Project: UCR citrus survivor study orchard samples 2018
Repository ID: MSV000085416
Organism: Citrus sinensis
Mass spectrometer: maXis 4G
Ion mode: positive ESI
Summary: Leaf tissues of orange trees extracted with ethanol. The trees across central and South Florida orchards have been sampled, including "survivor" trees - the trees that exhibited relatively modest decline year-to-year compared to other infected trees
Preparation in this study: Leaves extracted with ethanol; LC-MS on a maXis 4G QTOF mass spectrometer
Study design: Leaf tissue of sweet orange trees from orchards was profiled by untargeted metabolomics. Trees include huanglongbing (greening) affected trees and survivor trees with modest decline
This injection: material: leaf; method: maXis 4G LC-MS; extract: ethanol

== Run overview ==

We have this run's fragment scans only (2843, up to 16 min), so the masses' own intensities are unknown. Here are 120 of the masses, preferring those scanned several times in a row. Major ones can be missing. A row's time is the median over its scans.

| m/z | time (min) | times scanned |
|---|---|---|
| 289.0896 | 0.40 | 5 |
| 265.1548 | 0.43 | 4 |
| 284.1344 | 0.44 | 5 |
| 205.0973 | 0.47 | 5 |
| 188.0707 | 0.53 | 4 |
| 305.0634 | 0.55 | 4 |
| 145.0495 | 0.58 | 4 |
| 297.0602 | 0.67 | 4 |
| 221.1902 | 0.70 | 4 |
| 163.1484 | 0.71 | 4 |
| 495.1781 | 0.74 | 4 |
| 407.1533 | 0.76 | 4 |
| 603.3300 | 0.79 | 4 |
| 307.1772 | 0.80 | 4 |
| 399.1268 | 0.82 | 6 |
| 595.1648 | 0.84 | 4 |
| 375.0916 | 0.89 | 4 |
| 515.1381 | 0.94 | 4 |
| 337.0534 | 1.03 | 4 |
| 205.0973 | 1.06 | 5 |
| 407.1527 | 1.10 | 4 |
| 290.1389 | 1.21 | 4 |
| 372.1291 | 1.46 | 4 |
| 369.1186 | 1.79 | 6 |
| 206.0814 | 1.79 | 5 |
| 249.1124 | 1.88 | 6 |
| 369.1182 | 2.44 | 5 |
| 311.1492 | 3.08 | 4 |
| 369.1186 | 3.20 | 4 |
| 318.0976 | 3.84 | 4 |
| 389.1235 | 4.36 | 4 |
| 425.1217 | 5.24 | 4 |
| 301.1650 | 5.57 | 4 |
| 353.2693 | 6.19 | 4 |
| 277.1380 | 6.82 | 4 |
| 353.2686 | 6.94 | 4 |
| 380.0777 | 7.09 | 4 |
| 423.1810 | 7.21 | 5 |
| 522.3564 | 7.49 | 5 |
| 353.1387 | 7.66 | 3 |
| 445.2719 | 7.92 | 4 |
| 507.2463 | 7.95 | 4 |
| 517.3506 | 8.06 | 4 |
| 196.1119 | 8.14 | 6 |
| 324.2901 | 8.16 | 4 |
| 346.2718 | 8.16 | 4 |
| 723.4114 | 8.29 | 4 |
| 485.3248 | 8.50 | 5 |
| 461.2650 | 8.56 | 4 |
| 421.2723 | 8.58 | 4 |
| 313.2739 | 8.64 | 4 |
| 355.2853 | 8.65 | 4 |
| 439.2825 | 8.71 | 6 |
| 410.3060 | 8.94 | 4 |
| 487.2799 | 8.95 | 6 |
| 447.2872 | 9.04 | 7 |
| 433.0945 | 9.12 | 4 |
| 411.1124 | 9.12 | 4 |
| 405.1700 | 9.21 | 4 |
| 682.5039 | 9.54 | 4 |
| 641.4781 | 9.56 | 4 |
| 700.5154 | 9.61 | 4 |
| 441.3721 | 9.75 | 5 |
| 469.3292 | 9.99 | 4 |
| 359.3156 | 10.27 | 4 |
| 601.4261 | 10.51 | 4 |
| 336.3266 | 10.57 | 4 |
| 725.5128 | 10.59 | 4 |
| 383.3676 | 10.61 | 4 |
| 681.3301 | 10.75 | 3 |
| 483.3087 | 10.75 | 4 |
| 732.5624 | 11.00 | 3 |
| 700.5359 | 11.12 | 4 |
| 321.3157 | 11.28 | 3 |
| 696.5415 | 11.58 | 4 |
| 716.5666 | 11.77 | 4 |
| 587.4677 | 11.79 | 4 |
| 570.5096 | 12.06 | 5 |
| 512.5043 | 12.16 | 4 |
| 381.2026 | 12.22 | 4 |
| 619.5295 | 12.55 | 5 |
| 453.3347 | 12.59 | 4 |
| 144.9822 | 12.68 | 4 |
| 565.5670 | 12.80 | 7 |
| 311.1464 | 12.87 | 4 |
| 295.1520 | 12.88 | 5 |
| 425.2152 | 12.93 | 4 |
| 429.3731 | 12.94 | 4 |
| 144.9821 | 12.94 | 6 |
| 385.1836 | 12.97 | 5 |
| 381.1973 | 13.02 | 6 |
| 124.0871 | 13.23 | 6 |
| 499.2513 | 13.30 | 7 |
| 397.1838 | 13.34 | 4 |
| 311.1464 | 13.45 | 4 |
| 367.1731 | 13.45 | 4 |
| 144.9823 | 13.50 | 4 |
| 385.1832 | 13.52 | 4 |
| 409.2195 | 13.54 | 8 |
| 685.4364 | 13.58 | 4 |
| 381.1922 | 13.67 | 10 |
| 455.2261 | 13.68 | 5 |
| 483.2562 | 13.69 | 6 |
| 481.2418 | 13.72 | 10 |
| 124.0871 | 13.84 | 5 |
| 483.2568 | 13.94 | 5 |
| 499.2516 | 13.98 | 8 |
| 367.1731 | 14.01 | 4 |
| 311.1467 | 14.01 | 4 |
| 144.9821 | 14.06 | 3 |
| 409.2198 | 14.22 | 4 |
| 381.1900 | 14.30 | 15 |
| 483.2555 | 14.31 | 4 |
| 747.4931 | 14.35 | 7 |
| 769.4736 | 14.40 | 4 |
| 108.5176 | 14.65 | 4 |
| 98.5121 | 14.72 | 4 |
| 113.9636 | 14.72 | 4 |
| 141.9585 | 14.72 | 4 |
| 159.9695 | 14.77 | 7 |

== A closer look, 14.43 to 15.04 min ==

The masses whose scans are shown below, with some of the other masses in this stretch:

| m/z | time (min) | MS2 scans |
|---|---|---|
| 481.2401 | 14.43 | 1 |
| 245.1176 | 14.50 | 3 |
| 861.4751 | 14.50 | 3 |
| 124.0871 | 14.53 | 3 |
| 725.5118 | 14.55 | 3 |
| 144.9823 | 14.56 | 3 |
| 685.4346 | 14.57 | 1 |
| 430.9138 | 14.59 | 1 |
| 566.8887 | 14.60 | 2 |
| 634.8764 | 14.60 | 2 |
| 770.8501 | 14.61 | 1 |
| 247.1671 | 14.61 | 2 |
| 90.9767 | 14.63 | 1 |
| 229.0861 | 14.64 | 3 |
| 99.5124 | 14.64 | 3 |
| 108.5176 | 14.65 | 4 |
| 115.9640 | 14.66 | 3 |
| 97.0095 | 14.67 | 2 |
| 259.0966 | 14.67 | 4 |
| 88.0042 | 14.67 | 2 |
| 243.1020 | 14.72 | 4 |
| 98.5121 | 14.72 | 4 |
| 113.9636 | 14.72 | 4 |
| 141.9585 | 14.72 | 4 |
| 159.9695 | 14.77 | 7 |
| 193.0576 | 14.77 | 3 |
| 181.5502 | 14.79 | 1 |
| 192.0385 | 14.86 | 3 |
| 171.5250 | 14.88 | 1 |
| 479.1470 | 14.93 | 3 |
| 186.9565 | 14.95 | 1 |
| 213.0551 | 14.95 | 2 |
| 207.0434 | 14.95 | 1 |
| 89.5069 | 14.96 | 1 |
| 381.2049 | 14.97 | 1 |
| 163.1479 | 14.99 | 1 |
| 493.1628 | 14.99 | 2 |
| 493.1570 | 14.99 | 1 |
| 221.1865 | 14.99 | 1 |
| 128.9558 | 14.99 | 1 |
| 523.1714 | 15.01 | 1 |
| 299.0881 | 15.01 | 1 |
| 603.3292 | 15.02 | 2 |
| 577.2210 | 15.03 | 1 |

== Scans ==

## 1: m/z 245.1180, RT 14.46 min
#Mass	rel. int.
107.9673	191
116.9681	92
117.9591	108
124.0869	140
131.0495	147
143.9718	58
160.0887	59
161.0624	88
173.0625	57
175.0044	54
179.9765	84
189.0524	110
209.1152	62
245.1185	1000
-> Best ion formula, uncertain: C15H17O3+.

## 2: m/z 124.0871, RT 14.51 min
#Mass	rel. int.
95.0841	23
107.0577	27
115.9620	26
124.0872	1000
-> C6H10N3+; most likely C6H9N3 as [M+H]+. No structure assigned.

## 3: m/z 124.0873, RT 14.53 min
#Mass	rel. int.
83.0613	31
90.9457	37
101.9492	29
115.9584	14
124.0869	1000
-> Best ion formula, uncertain: C6H10N3+.

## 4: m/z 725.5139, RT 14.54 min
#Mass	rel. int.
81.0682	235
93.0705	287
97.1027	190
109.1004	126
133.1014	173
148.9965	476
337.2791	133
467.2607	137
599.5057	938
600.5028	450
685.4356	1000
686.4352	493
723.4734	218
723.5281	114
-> C41H74O8P+; most likely C41H73O8P as [M+H]+. No structure assigned. Much of the strong signal is not assigned to this ion.

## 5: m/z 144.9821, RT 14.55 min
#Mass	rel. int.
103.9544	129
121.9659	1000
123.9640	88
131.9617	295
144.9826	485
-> Reads as inorganic or metal-containing ion. Estimated probability 0.80.

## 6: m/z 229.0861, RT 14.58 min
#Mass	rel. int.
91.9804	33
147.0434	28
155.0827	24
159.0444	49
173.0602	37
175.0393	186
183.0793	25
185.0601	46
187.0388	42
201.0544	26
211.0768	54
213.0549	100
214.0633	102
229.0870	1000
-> The ion is C14H13O3+. Estimated probability 1.00.

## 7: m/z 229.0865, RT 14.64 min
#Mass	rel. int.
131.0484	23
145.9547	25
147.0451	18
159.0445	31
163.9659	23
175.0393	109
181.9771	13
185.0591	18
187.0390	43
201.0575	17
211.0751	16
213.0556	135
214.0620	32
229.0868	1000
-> The ion is C14H13O3+. Estimated probability 1.00.

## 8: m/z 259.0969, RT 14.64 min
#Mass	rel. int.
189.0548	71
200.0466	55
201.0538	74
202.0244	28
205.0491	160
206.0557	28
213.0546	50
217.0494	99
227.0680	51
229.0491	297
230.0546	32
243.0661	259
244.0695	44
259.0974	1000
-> C15H15O4+; most likely C15H14O4 as [M+H]+. No structure assigned. Estimated probability 0.89.
Structure candidates for C15H14O4 [M+H]+, most likely first:
  Xanthoxyletin, COc1c2c(cc3oc(=O)ccc13)OC(C)(C)C=C2 (24%)
  5-Methoxyseselin, COc1cc2c(c3oc(=O)ccc13)C=CC(C)(C)O2 (7%)
  other (69%)

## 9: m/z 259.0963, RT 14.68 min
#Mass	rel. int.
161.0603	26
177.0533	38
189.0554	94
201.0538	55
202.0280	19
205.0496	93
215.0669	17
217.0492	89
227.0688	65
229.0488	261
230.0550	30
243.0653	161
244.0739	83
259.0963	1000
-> C15H15O4+; most likely C15H14O4 as [M+H]+. No structure assigned. Estimated probability 0.89. Likely class: Coumarins and derivatives.
Structure candidates for C15H14O4 [M+H]+, most likely first:
  Xanthoxyletin, COc1c2c(cc3oc(=O)ccc13)OC(C)(C)C=C2 (24%)
  5-Methoxyseselin, COc1cc2c(c3oc(=O)ccc13)C=CC(C)(C)O2 (7%)
  other (69%)

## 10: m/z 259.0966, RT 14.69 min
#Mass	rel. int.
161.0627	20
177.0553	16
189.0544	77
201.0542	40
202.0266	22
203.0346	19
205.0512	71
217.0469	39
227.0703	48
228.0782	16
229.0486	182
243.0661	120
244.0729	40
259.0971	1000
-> C15H15O4+; most likely C15H14O4 as [M+H]+. No structure assigned. Estimated probability 0.89. Likely class: Coumarins and derivatives.
Structure candidates for C15H14O4 [M+H]+, most likely first:
  Xanthoxyletin, COc1c2c(cc3oc(=O)ccc13)OC(C)(C)C=C2 (24%)
  5-Methoxyseselin, COc1cc2c(c3oc(=O)ccc13)C=CC(C)(C)O2 (7%)
  other (69%)

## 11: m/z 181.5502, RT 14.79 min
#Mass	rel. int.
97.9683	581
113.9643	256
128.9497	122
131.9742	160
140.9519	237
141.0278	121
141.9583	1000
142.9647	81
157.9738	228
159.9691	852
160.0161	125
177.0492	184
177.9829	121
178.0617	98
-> Reads as inorganic or metal-containing ion. Estimated probability 0.80.

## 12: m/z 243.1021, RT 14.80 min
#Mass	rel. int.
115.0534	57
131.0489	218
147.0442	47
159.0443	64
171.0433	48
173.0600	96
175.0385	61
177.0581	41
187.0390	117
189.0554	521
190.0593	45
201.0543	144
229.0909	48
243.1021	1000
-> The ion is C15H15O3+. Estimated probability 1.00. Likely class: Coumarins and derivatives.

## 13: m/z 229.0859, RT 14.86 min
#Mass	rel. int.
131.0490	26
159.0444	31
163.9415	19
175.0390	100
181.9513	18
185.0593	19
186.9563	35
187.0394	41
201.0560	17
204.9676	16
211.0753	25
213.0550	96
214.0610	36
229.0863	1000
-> C14H13O3+; most likely C14H12O3 as [M+H]+. No structure assigned. Estimated probability 0.96.
Structure candidates for C14H12O3 [M+H]+, most likely first:
  Seselin, CC1(C)C=Cc2c(ccc3ccc(=O)oc23)O1 (19%)
  Xanthyletin, CC1(C)C=Cc2cc3ccc(=O)oc3cc2O1 (11%)
  other (70%)

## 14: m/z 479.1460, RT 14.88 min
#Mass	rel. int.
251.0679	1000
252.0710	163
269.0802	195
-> The ion is C28H24NaO6+. Estimated probability 0.99. Likely class: Coumarins and derivatives.

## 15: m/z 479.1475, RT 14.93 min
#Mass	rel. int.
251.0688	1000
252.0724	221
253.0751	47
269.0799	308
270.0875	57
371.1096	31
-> The ion is C28H24NaO6+. Estimated probability 0.99. Likely class: Coumarins and derivatives.

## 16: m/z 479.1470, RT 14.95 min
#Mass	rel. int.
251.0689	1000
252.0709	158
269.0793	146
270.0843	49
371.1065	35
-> The ion is C28H24NaO6+. Estimated probability 0.99.

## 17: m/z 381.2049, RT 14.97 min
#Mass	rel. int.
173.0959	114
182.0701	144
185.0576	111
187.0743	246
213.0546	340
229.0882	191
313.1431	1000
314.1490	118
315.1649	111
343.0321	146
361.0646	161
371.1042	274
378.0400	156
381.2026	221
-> Best ion formula, uncertain: C22H30NaO4+. This scan alone may not settle the call.

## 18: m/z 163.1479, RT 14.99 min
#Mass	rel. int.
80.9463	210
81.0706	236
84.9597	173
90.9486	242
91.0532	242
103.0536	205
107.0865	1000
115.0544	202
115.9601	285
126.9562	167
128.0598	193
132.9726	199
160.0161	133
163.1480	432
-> The ion is C12H19+. This scan alone may not settle the call. Much of the strong signal is not assigned to this ion.

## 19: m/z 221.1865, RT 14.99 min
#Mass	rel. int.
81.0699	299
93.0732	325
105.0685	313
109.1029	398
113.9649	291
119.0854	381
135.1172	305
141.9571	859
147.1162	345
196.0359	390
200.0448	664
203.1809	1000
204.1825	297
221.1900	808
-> Fragments with one fitting formula: 147.1162 C11H15+.

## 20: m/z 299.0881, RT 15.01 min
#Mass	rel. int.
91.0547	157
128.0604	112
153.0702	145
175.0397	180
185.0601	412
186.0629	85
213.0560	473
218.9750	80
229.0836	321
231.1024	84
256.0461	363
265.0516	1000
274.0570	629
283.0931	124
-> Best ion formula, uncertain: C15H16NaO5+. Possibly formed in the source. Much of the strong signal is not assigned to this ion.

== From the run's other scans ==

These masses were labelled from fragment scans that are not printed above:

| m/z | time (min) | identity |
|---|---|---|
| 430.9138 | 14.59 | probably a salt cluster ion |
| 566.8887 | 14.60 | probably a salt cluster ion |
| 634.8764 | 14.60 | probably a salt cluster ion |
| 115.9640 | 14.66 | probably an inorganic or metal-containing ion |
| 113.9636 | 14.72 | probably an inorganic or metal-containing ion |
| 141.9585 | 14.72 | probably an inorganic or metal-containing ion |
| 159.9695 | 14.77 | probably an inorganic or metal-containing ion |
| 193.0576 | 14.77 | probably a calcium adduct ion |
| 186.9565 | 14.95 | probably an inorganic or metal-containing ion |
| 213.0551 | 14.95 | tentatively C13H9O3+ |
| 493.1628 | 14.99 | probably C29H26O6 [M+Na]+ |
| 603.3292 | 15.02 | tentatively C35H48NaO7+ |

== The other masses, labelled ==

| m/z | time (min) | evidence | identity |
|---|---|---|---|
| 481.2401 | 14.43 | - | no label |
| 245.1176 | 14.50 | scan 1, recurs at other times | tentatively C15H17O3+ (perhaps background, or a peak's tail) |
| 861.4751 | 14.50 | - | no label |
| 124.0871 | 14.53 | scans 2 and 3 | probably C6H9N3 [M+H]+ |
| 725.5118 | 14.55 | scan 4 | probably C41H73O8P [M+H]+ (the spectrum may be mixed) |
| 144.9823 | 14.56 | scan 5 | probably an inorganic or metal-containing ion |
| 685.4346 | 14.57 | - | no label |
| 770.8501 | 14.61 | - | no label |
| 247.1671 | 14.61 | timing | probably [2M+H]+ of the molecule that gives 124.0871 (C6H9N3) |
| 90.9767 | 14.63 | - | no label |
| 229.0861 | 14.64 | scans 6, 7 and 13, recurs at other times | probably C14H12O3 [M+H]+ (perhaps background, or a peak's tail) |
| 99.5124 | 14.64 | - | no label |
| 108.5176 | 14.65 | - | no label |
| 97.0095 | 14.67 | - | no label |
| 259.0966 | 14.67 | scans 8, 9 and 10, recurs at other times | probably C15H14O4 [M+H]+ (perhaps background, or a peak's tail) |
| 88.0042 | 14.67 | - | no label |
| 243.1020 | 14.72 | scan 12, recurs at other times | C15H15O3+ (perhaps background, or a peak's tail) |
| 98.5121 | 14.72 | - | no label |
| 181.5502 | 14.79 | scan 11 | probably an inorganic or metal-containing ion |
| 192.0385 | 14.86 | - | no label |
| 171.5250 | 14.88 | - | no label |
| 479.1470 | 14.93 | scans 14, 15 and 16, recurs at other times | C28H24NaO6+ (perhaps background, or a peak's tail) |
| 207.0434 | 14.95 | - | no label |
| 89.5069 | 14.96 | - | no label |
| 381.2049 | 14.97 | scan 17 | tentatively C22H30NaO4+ |
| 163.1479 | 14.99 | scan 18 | probably C12H19+ (the spectrum may be mixed) |
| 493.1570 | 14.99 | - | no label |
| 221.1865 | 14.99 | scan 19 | no label |
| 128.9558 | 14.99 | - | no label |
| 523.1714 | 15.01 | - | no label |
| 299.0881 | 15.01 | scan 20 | tentatively C15H16NaO5+ (the spectrum may be mixed) |
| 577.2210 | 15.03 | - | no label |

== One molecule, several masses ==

- At 14.53 min, 2 masses probably come from one molecule, C6H9N3: 124.0871 [M+H]+ and 247.1671 [2M+H]+.